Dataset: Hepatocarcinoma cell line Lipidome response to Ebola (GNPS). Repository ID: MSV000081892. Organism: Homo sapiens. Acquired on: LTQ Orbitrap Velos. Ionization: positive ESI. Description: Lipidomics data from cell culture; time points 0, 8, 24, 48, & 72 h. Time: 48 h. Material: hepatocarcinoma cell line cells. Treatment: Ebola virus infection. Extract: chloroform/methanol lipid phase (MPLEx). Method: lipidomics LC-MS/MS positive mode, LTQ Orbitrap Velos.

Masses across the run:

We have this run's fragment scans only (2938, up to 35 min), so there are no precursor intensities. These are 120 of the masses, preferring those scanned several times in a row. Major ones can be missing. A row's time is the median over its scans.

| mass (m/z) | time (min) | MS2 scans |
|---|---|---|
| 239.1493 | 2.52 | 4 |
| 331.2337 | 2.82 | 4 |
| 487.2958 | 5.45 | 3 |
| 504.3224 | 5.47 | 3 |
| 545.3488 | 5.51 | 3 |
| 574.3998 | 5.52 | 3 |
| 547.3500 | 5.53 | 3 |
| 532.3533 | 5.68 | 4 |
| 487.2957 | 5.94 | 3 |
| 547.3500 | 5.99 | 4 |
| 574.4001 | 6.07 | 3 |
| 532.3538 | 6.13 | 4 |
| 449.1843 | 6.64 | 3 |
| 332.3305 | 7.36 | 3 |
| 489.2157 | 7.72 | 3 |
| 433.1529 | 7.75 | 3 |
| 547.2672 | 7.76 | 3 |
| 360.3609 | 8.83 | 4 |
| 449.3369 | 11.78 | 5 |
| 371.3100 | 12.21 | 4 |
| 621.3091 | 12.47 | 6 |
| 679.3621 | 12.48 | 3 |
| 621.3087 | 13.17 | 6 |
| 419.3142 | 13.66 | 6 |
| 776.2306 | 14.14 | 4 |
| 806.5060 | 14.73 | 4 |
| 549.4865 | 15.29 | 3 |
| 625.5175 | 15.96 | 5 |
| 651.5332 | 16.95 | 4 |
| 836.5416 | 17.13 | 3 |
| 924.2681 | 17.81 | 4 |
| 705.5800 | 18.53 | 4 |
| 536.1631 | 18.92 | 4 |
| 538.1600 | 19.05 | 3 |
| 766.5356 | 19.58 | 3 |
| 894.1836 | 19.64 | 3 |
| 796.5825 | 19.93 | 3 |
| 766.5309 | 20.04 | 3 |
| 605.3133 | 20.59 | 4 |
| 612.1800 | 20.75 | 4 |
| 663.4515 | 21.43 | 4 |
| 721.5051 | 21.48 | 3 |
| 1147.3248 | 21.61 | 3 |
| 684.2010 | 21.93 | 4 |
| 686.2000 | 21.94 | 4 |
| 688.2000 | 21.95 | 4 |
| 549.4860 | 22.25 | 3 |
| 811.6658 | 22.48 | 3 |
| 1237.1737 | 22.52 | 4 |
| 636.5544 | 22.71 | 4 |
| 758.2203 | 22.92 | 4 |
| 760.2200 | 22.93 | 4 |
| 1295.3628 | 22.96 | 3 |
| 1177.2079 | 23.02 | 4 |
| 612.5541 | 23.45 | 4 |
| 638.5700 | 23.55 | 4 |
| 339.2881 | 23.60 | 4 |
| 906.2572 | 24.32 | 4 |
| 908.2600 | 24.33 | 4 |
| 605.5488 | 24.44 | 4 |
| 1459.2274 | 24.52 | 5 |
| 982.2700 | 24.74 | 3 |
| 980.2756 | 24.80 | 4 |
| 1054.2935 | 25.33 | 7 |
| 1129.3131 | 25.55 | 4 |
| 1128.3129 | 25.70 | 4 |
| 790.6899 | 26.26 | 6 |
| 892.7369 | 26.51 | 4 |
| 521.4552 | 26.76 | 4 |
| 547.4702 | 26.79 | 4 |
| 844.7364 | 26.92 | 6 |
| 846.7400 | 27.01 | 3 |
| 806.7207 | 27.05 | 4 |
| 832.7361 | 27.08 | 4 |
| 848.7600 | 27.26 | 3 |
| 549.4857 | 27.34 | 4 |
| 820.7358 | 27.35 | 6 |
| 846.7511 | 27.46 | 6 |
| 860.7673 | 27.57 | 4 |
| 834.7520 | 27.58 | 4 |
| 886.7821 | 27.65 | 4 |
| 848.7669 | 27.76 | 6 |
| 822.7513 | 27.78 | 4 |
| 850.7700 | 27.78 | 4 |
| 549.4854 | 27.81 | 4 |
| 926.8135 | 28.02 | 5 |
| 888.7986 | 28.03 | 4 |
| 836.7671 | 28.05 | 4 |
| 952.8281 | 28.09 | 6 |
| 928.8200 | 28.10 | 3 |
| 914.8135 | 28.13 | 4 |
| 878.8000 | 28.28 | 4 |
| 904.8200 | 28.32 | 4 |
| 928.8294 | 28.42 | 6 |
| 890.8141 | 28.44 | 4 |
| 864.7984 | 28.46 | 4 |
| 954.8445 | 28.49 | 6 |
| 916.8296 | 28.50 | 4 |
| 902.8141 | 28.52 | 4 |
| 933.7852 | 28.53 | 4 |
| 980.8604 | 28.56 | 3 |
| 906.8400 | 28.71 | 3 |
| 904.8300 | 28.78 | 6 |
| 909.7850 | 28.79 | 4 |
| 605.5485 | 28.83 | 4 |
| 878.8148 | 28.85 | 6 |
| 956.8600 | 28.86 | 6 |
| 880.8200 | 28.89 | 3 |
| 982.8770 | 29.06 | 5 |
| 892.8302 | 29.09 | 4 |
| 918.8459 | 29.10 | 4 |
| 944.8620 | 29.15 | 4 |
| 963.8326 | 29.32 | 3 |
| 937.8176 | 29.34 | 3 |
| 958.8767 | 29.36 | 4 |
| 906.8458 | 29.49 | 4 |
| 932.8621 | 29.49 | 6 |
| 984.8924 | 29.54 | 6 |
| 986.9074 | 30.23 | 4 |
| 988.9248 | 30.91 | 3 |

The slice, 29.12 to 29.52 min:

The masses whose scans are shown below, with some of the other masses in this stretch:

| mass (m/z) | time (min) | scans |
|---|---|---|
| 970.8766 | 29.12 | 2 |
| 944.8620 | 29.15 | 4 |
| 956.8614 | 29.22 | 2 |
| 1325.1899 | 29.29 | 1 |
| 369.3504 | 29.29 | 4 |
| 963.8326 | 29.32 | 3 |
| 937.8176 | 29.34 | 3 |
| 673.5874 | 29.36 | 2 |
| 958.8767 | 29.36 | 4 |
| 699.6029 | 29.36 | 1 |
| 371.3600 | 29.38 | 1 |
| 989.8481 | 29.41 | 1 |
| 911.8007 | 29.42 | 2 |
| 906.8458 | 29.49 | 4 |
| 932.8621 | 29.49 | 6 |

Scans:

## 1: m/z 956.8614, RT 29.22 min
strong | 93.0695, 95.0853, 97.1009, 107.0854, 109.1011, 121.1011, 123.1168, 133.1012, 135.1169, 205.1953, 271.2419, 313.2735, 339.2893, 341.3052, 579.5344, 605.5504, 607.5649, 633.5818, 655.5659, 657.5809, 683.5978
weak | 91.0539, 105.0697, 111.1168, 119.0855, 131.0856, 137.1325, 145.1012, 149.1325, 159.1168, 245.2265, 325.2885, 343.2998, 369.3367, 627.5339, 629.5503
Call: triacylglycerol; TG 58:4; C61H110O6; [M+NH4]+. Sum composition; the individual chains are not resolved.
Annotated peaks:
  91.0539 C7H7+
  93.0695 C7H9+
  95.0853 C7H11+
  97.1009 C7H13+
  105.0697 C8H9+
  107.0854 C8H11+
  109.1011 C8H13+
  111.1168 C8H15+
  119.0855 C9H11+
  121.1011 C9H13+
  123.1168 C9H15+
  131.0856 C10H11+
  133.1012 C10H13+
  135.1169 C10H15+
  137.1325 C10H17+
  145.1012 C11H13+
  149.1325 C11H17+
  159.1168 C12H15+
  205.1953 C15H25+
  245.2265 C18H29+
  271.2419 C20H31+
  313.2735 C19H37O3+
  325.2885 C24H37+
  339.2893 C21H39O3+
  341.3052 C21H41O3+
  343.2998 C24H39O+
  369.3367 C23H45O3+
  579.5344 C37H71O4+
  605.5504 C39H73O4+
  607.5649 C39H75O4+
  627.5339 C41H71O4+
  629.5503 C41H73O4+
  633.5818 C41H77O4+
  655.5659 C43H75O4+
  657.5809 C43H77O4+
  683.5978 C45H79O4+

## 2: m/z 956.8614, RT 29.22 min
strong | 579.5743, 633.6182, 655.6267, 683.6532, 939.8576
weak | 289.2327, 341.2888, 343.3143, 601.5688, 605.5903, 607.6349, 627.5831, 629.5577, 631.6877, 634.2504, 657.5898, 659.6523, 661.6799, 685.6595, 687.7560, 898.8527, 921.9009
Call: The ion is C61H114NO6+. Estimated probability 0.93. Likely class: Glycerolipids.
Annotated peaks:
  579.5743 C41H73N+•
  605.5903 C43H75N+•
  633.6182 C42H81O3+
  655.6267 C44H81NO2+•
  683.6532 C43H87O5+
  939.8576 C61H113NO5+•

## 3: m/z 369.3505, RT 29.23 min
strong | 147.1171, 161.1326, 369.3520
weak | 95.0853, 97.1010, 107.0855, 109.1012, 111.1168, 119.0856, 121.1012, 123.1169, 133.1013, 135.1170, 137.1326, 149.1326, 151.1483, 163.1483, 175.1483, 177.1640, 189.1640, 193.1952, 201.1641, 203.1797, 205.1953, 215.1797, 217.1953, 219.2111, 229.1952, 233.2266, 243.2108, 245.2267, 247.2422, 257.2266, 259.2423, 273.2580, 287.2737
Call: The ion is C27H45+. Estimated probability 1.00. Likely class: Steroids and steroid derivatives.
Annotated peaks:
  95.0853 C7H11+
  97.1010 C7H13+
  107.0855 C8H11+
  109.1012 C8H13+
  111.1168 C8H15+
  119.0856 C9H11+
  121.1012 C9H13+
  123.1169 C9H15+
  133.1013 C10H13+
  135.1170 C10H15+
  137.1326 C10H17+
  147.1171 C11H15+
  149.1326 C11H17+
  151.1483 C11H19+
  161.1326 C12H17+
  163.1483 C12H19+
  175.1483 C13H19+
  177.1640 C13H21+
  189.1640 C14H21+
  193.1952 C14H25+
  201.1641 C15H21+
  203.1797 C15H23+
  205.1953 C15H25+
  215.1797 C16H23+
  217.1953 C16H25+
  219.2111 C16H27+
  229.1952 C17H25+
  233.2266 C17H29+
  243.2108 C18H27+
  245.2267 C18H29+
  247.2422 C18H31+
  257.2266 C19H29+
  259.2423 C19H31+
  273.2580 C20H33+ loss of C7H12
  287.2737 C21H35+ loss of C6H10
  369.3520 C27H45+ precursor

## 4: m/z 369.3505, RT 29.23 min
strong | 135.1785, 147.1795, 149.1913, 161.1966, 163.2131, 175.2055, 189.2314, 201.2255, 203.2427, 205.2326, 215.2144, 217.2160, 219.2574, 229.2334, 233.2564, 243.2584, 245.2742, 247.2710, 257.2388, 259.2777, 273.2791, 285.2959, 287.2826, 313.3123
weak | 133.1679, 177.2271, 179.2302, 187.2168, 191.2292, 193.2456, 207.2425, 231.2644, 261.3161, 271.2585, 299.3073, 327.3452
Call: The ion is C27H45+. This scan alone may not settle the call. Much of the strong signal is not assigned to this ion.

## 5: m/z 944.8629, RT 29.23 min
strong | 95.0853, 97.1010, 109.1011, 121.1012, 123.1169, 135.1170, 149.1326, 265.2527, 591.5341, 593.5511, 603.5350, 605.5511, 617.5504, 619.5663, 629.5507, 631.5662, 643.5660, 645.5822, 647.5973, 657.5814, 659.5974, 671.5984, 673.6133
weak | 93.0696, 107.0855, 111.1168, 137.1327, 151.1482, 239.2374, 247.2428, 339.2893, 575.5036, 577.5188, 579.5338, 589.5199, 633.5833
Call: Lipid: TG 57:3 (C60H110O6, [M+NH4]+). Only the total of carbons and double bonds is known.
Annotated peaks:
  93.0696 C7H9+
  95.0853 C7H11+
  97.1010 C7H13+
  107.0855 C8H11+
  109.1011 C8H13+
  111.1168 C8H15+
  121.1012 C9H13+
  123.1169 C9H15+
  135.1170 C10H15+
  137.1327 C10H17+
  149.1326 C11H17+
  151.1482 C11H19+
  239.2374 C16H31O+
  247.2428 C18H31+
  265.2527 C18H33O+
  339.2893 C21H39O3+
  575.5036 C37H67O4+
  577.5188 C37H69O4+
  579.5338 C37H71O4+
  589.5199 C38H69O4+
  591.5341 C38H71O4+
  593.5511 C38H73O4+
  603.5350 C39H71O4+
  605.5511 C39H73O4+
  617.5504 C40H73O4+
  619.5663 C40H75O4+
  629.5507 C41H73O4+
  631.5662 C41H75O4+
  633.5833 C41H77O4+
  643.5660 C42H75O4+
  645.5822 C42H77O4+
  647.5973 C42H79O4+
  657.5814 C43H77O4+
  659.5974 C43H79O4+
  671.5984 C44H79O4+
  673.6133 C44H81O4+

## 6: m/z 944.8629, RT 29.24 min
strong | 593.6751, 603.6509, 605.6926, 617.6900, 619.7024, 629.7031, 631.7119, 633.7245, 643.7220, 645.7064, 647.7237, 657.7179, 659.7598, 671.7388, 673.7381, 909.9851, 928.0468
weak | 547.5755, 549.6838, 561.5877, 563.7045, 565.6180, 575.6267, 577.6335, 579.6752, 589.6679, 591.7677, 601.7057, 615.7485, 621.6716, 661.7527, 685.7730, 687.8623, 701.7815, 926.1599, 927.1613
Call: Tentative composition C60H114NO6+.

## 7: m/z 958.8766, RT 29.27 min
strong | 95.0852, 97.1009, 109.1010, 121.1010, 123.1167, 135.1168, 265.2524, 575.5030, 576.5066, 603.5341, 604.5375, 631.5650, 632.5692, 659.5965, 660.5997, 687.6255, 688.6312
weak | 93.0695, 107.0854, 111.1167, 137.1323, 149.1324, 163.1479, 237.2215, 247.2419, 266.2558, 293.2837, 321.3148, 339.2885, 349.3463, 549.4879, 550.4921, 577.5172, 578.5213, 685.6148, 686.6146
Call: Level 3: TG 58:3 | C61H112O6 | [M+NH4]+. Only the total of carbons and double bonds is known.
Annotated peaks:
  93.0695 C7H9+
  95.0852 C7H11+
  97.1009 C7H13+
  107.0854 C8H11+
  109.1010 C8H13+
  111.1167 C8H15+
  121.1010 C9H13+
  123.1167 C9H15+
  135.1168 C10H15+
  137.1323 C10H17+
  149.1324 C11H17+
  163.1479 C12H19+
  237.2215 C16H29O+
  247.2419 C18H31+
  265.2524 C18H33O+
  293.2837 C20H37O+
  321.3148 C22H41O+
  339.2885 C21H39O3+
  349.3463 C24H45O+
  549.4879 C35H65O4+
  575.5030 C37H67O4+
  577.5172 C37H69O4+
  603.5341 C39H71O4+
  631.5650 C41H75O4+
  659.5965 C43H79O4+
  685.6148 C45H81O4+
  687.6255 C45H83O4+

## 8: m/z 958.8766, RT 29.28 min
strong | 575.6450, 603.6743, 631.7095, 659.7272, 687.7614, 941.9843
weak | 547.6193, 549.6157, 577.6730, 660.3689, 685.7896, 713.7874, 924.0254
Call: The ion is C61H116NO6+. Estimated probability 0.98. Likely class: Glycerolipids. This scan alone may not settle the call.
Annotated peaks:
  631.7095 C45H91+

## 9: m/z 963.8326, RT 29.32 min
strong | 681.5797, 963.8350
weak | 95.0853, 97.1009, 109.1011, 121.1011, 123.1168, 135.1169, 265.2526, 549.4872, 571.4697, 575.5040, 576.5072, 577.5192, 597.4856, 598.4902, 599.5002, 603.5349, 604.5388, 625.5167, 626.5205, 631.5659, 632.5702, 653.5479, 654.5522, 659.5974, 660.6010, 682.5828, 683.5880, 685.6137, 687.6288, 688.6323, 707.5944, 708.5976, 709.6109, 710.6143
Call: Elutes with scan 7, and the two masses fit one molecule, C61H112O6, as [M+NH4]+ there and [M+Na]+ here. So this ion is probably C61H112NaO6+.
Annotated peaks:
  95.0853 C7H11+
  97.1009 C7H13+
  109.1011 C8H13+
  121.1011 C9H13+
  123.1168 C9H15+
  135.1169 C10H15+
  265.2526 C18H33O+
  549.4872 C35H65O4+
  575.5040 C37H67O4+
  577.5192 C37H69O4+
  599.5002 C37H68NaO4+
  603.5349 C39H71O4+
  631.5659 C41H75O4+
  659.5974 C43H79O4+
  685.6137 C45H81O4+
  687.6288 C45H83O4+
  707.5944 C45H80NaO4+
  963.8350 C61H112NaO6+ precursor

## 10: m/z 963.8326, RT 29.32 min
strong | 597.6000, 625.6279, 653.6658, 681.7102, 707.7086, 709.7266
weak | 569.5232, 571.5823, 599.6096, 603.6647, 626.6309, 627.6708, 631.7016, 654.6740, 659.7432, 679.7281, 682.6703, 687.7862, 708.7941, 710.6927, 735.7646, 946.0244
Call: Comes out with scan 7, and together they fit one molecule, C61H112O6, as [M+NH4]+ there and [M+Na]+ here. The ion is then C61H112NaO6+.
Annotated peaks:
  571.5823 C40H75O+
  625.6279 C44H81O+
  659.7432 C47H95+
  681.7102 C45H93O3+
  707.7086 C50H91O+

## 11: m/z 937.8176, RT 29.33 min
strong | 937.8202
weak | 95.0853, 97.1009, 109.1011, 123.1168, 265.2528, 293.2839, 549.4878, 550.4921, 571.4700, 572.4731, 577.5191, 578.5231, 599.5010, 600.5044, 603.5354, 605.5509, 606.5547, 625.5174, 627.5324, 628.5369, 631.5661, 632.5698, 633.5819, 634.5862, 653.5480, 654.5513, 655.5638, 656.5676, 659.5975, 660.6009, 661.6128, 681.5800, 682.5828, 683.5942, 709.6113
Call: Likely formula C59H110O6 ([M+Na]+, ion C59H110NaO6+). Estimated probability 0.89. Likely class: Glycerolipids.
Annotated peaks:
  95.0853 C7H11+
  97.1009 C7H13+
  109.1011 C8H13+
  123.1168 C9H15+
  265.2528 C18H33O+
  293.2839 C20H37O+
  549.4878 C35H65O4+
  577.5191 C37H69O4+
  603.5354 C39H71O4+
  605.5509 C39H73O4+
  625.5174 C39H70NaO4+
  631.5661 C41H75O4+
  633.5819 C41H77O4+
  653.5480 C41H74NaO4+
  659.5975 C43H79O4+
  661.6128 C43H81O4+
  681.5800 C43H78NaO4+
  709.6113 C45H82NaO4+
  937.8202 C59H110NaO6+ precursor

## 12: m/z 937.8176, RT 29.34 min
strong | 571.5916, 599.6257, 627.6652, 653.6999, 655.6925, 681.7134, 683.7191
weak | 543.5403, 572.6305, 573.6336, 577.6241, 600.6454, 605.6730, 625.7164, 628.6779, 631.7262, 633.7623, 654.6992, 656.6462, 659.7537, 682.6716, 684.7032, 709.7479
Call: The ion is C59H110NaO6+. This scan alone may not settle the call.

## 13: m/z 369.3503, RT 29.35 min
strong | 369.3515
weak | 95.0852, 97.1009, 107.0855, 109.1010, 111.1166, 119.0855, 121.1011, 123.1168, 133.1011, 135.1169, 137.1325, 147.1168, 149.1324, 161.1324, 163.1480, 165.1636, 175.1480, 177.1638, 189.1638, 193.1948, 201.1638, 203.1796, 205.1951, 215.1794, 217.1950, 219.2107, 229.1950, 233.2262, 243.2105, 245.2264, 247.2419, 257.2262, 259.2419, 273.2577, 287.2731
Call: The ion is C27H45+. Estimated probability 1.00.
Annotated peaks:
  95.0852 C7H11+
  97.1009 C7H13+
  107.0855 C8H11+
  109.1010 C8H13+
  111.1166 C8H15+
  119.0855 C9H11+
  121.1011 C9H13+
  123.1168 C9H15+
  133.1011 C10H13+
  135.1169 C10H15+
  137.1325 C10H17+
  147.1168 C11H15+
  149.1324 C11H17+
  161.1324 C12H17+
  163.1480 C12H19+
  165.1636 C12H21+
  175.1480 C13H19+
  177.1638 C13H21+
  189.1638 C14H21+
  193.1948 C14H25+
  201.1638 C15H21+
  203.1796 C15H23+
  205.1951 C15H25+
  215.1794 C16H23+
  217.1950 C16H25+
  219.2107 C16H27+
  229.1950 C17H25+
  233.2262 C17H29+
  243.2105 C18H27+
  245.2264 C18H29+
  247.2419 C18H31+
  257.2262 C19H29+
  259.2419 C19H31+
  273.2577 C20H33+ loss of C7H12
  287.2731 C21H35+ loss of C6H10
  369.3515 C27H45+ precursor

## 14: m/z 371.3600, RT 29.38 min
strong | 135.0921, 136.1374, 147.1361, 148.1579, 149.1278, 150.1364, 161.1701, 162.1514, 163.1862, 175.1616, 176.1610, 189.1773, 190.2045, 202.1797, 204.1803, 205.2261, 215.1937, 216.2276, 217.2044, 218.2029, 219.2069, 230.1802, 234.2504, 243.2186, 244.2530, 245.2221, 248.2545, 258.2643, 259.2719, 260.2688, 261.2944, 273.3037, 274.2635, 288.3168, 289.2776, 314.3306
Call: Low-mass fragments fit 149.1278 C6H17N2O2+, 135.0921 C8H11N2+.

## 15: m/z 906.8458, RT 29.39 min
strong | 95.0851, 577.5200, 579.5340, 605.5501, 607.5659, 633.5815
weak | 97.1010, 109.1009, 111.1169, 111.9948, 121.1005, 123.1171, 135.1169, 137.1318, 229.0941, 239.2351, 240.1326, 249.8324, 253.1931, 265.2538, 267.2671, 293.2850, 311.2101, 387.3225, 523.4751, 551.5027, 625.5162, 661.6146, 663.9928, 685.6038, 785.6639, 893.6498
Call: triacylglycerol; TG 54:1; C57H108O6; [M+NH4]+. Only the total of carbons and double bonds is known.
Annotated peaks:
  95.0851 C7H11+
  97.1010 C7H13+
  109.1009 C8H13+
  111.1169 C8H15+
  123.1171 C9H15+
  135.1169 C10H15+
  267.2671 C18H35O+
  551.5027 C35H67O4+
  577.5200 C37H69O4+
  579.5340 C37H71O4+
  605.5501 C39H73O4+
  607.5659 C39H75O4+
  633.5815 C41H77O4+
  661.6146 C43H81O4+

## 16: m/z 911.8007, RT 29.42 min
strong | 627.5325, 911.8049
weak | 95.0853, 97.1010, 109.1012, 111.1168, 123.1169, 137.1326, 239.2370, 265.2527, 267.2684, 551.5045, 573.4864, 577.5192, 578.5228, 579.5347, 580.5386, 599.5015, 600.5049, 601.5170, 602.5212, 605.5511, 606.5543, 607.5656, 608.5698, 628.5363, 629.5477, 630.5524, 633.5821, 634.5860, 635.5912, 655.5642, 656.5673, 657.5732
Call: Comes out with scan 15, and together they fit one molecule, C57H108O6, as [M+NH4]+ there and [M+Na]+ here. That would make the ion C57H108NaO6+.
Annotated peaks:
  95.0853 C7H11+
  97.1010 C7H13+
  109.1012 C8H13+
  111.1168 C8H15+
  123.1169 C9H15+
  239.2370 C16H31O+
  265.2527 C18H33O+
  267.2684 C18H35O+
  551.5045 C35H67O4+
  577.5192 C37H69O4+
  579.5347 C37H71O4+
  599.5015 C37H68NaO4+
  605.5511 C39H73O4+
  627.5325 C39H72NaO4+
  633.5821 C41H77O4+
  655.5642 C41H76NaO4+
  911.8049 C57H108NaO6+ precursor

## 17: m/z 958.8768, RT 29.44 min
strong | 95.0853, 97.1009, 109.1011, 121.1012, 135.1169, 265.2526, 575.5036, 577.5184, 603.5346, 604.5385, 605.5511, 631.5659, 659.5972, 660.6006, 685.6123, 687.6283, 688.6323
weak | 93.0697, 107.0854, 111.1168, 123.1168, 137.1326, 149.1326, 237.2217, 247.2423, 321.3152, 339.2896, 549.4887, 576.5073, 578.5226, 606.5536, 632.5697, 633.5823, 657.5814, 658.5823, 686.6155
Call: Level 3: TG 58:3 | C61H112O6 | [M+NH4]+. Only the total of carbons and double bonds is known.
Annotated peaks:
  93.0697 C7H9+
  95.0853 C7H11+
  97.1009 C7H13+
  107.0854 C8H11+
  109.1011 C8H13+
  111.1168 C8H15+
  121.1012 C9H13+
  123.1168 C9H15+
  135.1169 C10H15+
  137.1326 C10H17+
  149.1326 C11H17+
  237.2217 C16H29O+
  247.2423 C18H31+
  265.2526 C18H33O+
  321.3152 C22H41O+
  339.2896 C21H39O3+
  549.4887 C35H65O4+
  575.5036 C37H67O4+
  577.5184 C37H69O4+
  603.5346 C39H71O4+
  605.5511 C39H73O4+
  631.5659 C41H75O4+
  633.5823 C41H77O4+
  657.5814 C43H77O4+
  659.5972 C43H79O4+
  685.6123 C45H81O4+
  687.6283 C45H83O4+

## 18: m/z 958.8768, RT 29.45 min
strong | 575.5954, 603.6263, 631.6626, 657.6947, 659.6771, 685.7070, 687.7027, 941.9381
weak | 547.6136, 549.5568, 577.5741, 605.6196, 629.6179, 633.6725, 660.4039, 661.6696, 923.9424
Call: The ion is C61H116NO6+. This scan alone may not settle the call.

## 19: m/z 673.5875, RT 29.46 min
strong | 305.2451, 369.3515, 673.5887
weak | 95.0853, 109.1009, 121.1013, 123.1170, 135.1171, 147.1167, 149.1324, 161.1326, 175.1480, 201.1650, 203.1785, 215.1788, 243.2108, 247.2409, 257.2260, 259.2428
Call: Likely formula C45H78O2 ([M+Na]+, ion C45H78NaO2+). Estimated probability 0.96.
Annotated peaks:
  95.0853 C7H11+
  109.1009 C8H13+
  135.1171 C10H15+
  147.1167 C11H15+
  149.1324 C11H17+
  161.1326 C12H17+
  175.1480 C13H19+
  243.2108 C18H27+
  305.2451 C18H34NaO2+
  369.3515 C27H45+
  673.5887 C45H78NaO2+ precursor

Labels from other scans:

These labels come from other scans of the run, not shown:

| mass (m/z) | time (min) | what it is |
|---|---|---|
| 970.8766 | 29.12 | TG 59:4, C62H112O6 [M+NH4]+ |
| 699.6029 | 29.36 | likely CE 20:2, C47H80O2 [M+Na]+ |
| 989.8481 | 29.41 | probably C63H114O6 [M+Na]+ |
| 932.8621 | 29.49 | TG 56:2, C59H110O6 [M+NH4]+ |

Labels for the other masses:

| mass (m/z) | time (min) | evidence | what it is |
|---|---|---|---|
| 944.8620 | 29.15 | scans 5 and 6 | TG 57:3, C60H110O6 [M+NH4]+ |
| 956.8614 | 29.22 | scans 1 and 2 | TG 58:4, C61H110O6 [M+NH4]+ |
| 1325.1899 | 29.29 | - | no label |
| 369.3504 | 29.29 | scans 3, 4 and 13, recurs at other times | C27H45+ (perhaps background, or a peak's tail) |
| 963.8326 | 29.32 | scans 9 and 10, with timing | probably [M+Na]+ of the molecule that gives 958.8767 (TG 58:3) |
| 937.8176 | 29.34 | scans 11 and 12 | probably C59H110O6 [M+Na]+ |
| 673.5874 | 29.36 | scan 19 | probably C45H78O2 [M+Na]+ |
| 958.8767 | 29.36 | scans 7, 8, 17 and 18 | TG 58:3, C61H112O6 [M+NH4]+ |
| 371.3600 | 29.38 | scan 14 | no label |
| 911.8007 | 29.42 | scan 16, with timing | probably [M+Na]+ of the molecule that gives 906.8458 (TG 54:1) |
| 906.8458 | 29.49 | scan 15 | TG 54:1, C57H108O6 [M+NH4]+ |

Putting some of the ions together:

- At 29.36 min, 2 masses probably come from one molecule, TG 58:3 (C61H112O6): 958.8767 [M+NH4]+ and 963.8326 [M+Na]+.
- At 29.49 min, 2 masses probably come from one molecule, TG 54:1 (C57H108O6): 906.8458 [M+NH4]+ and 911.8007 [M+Na]+.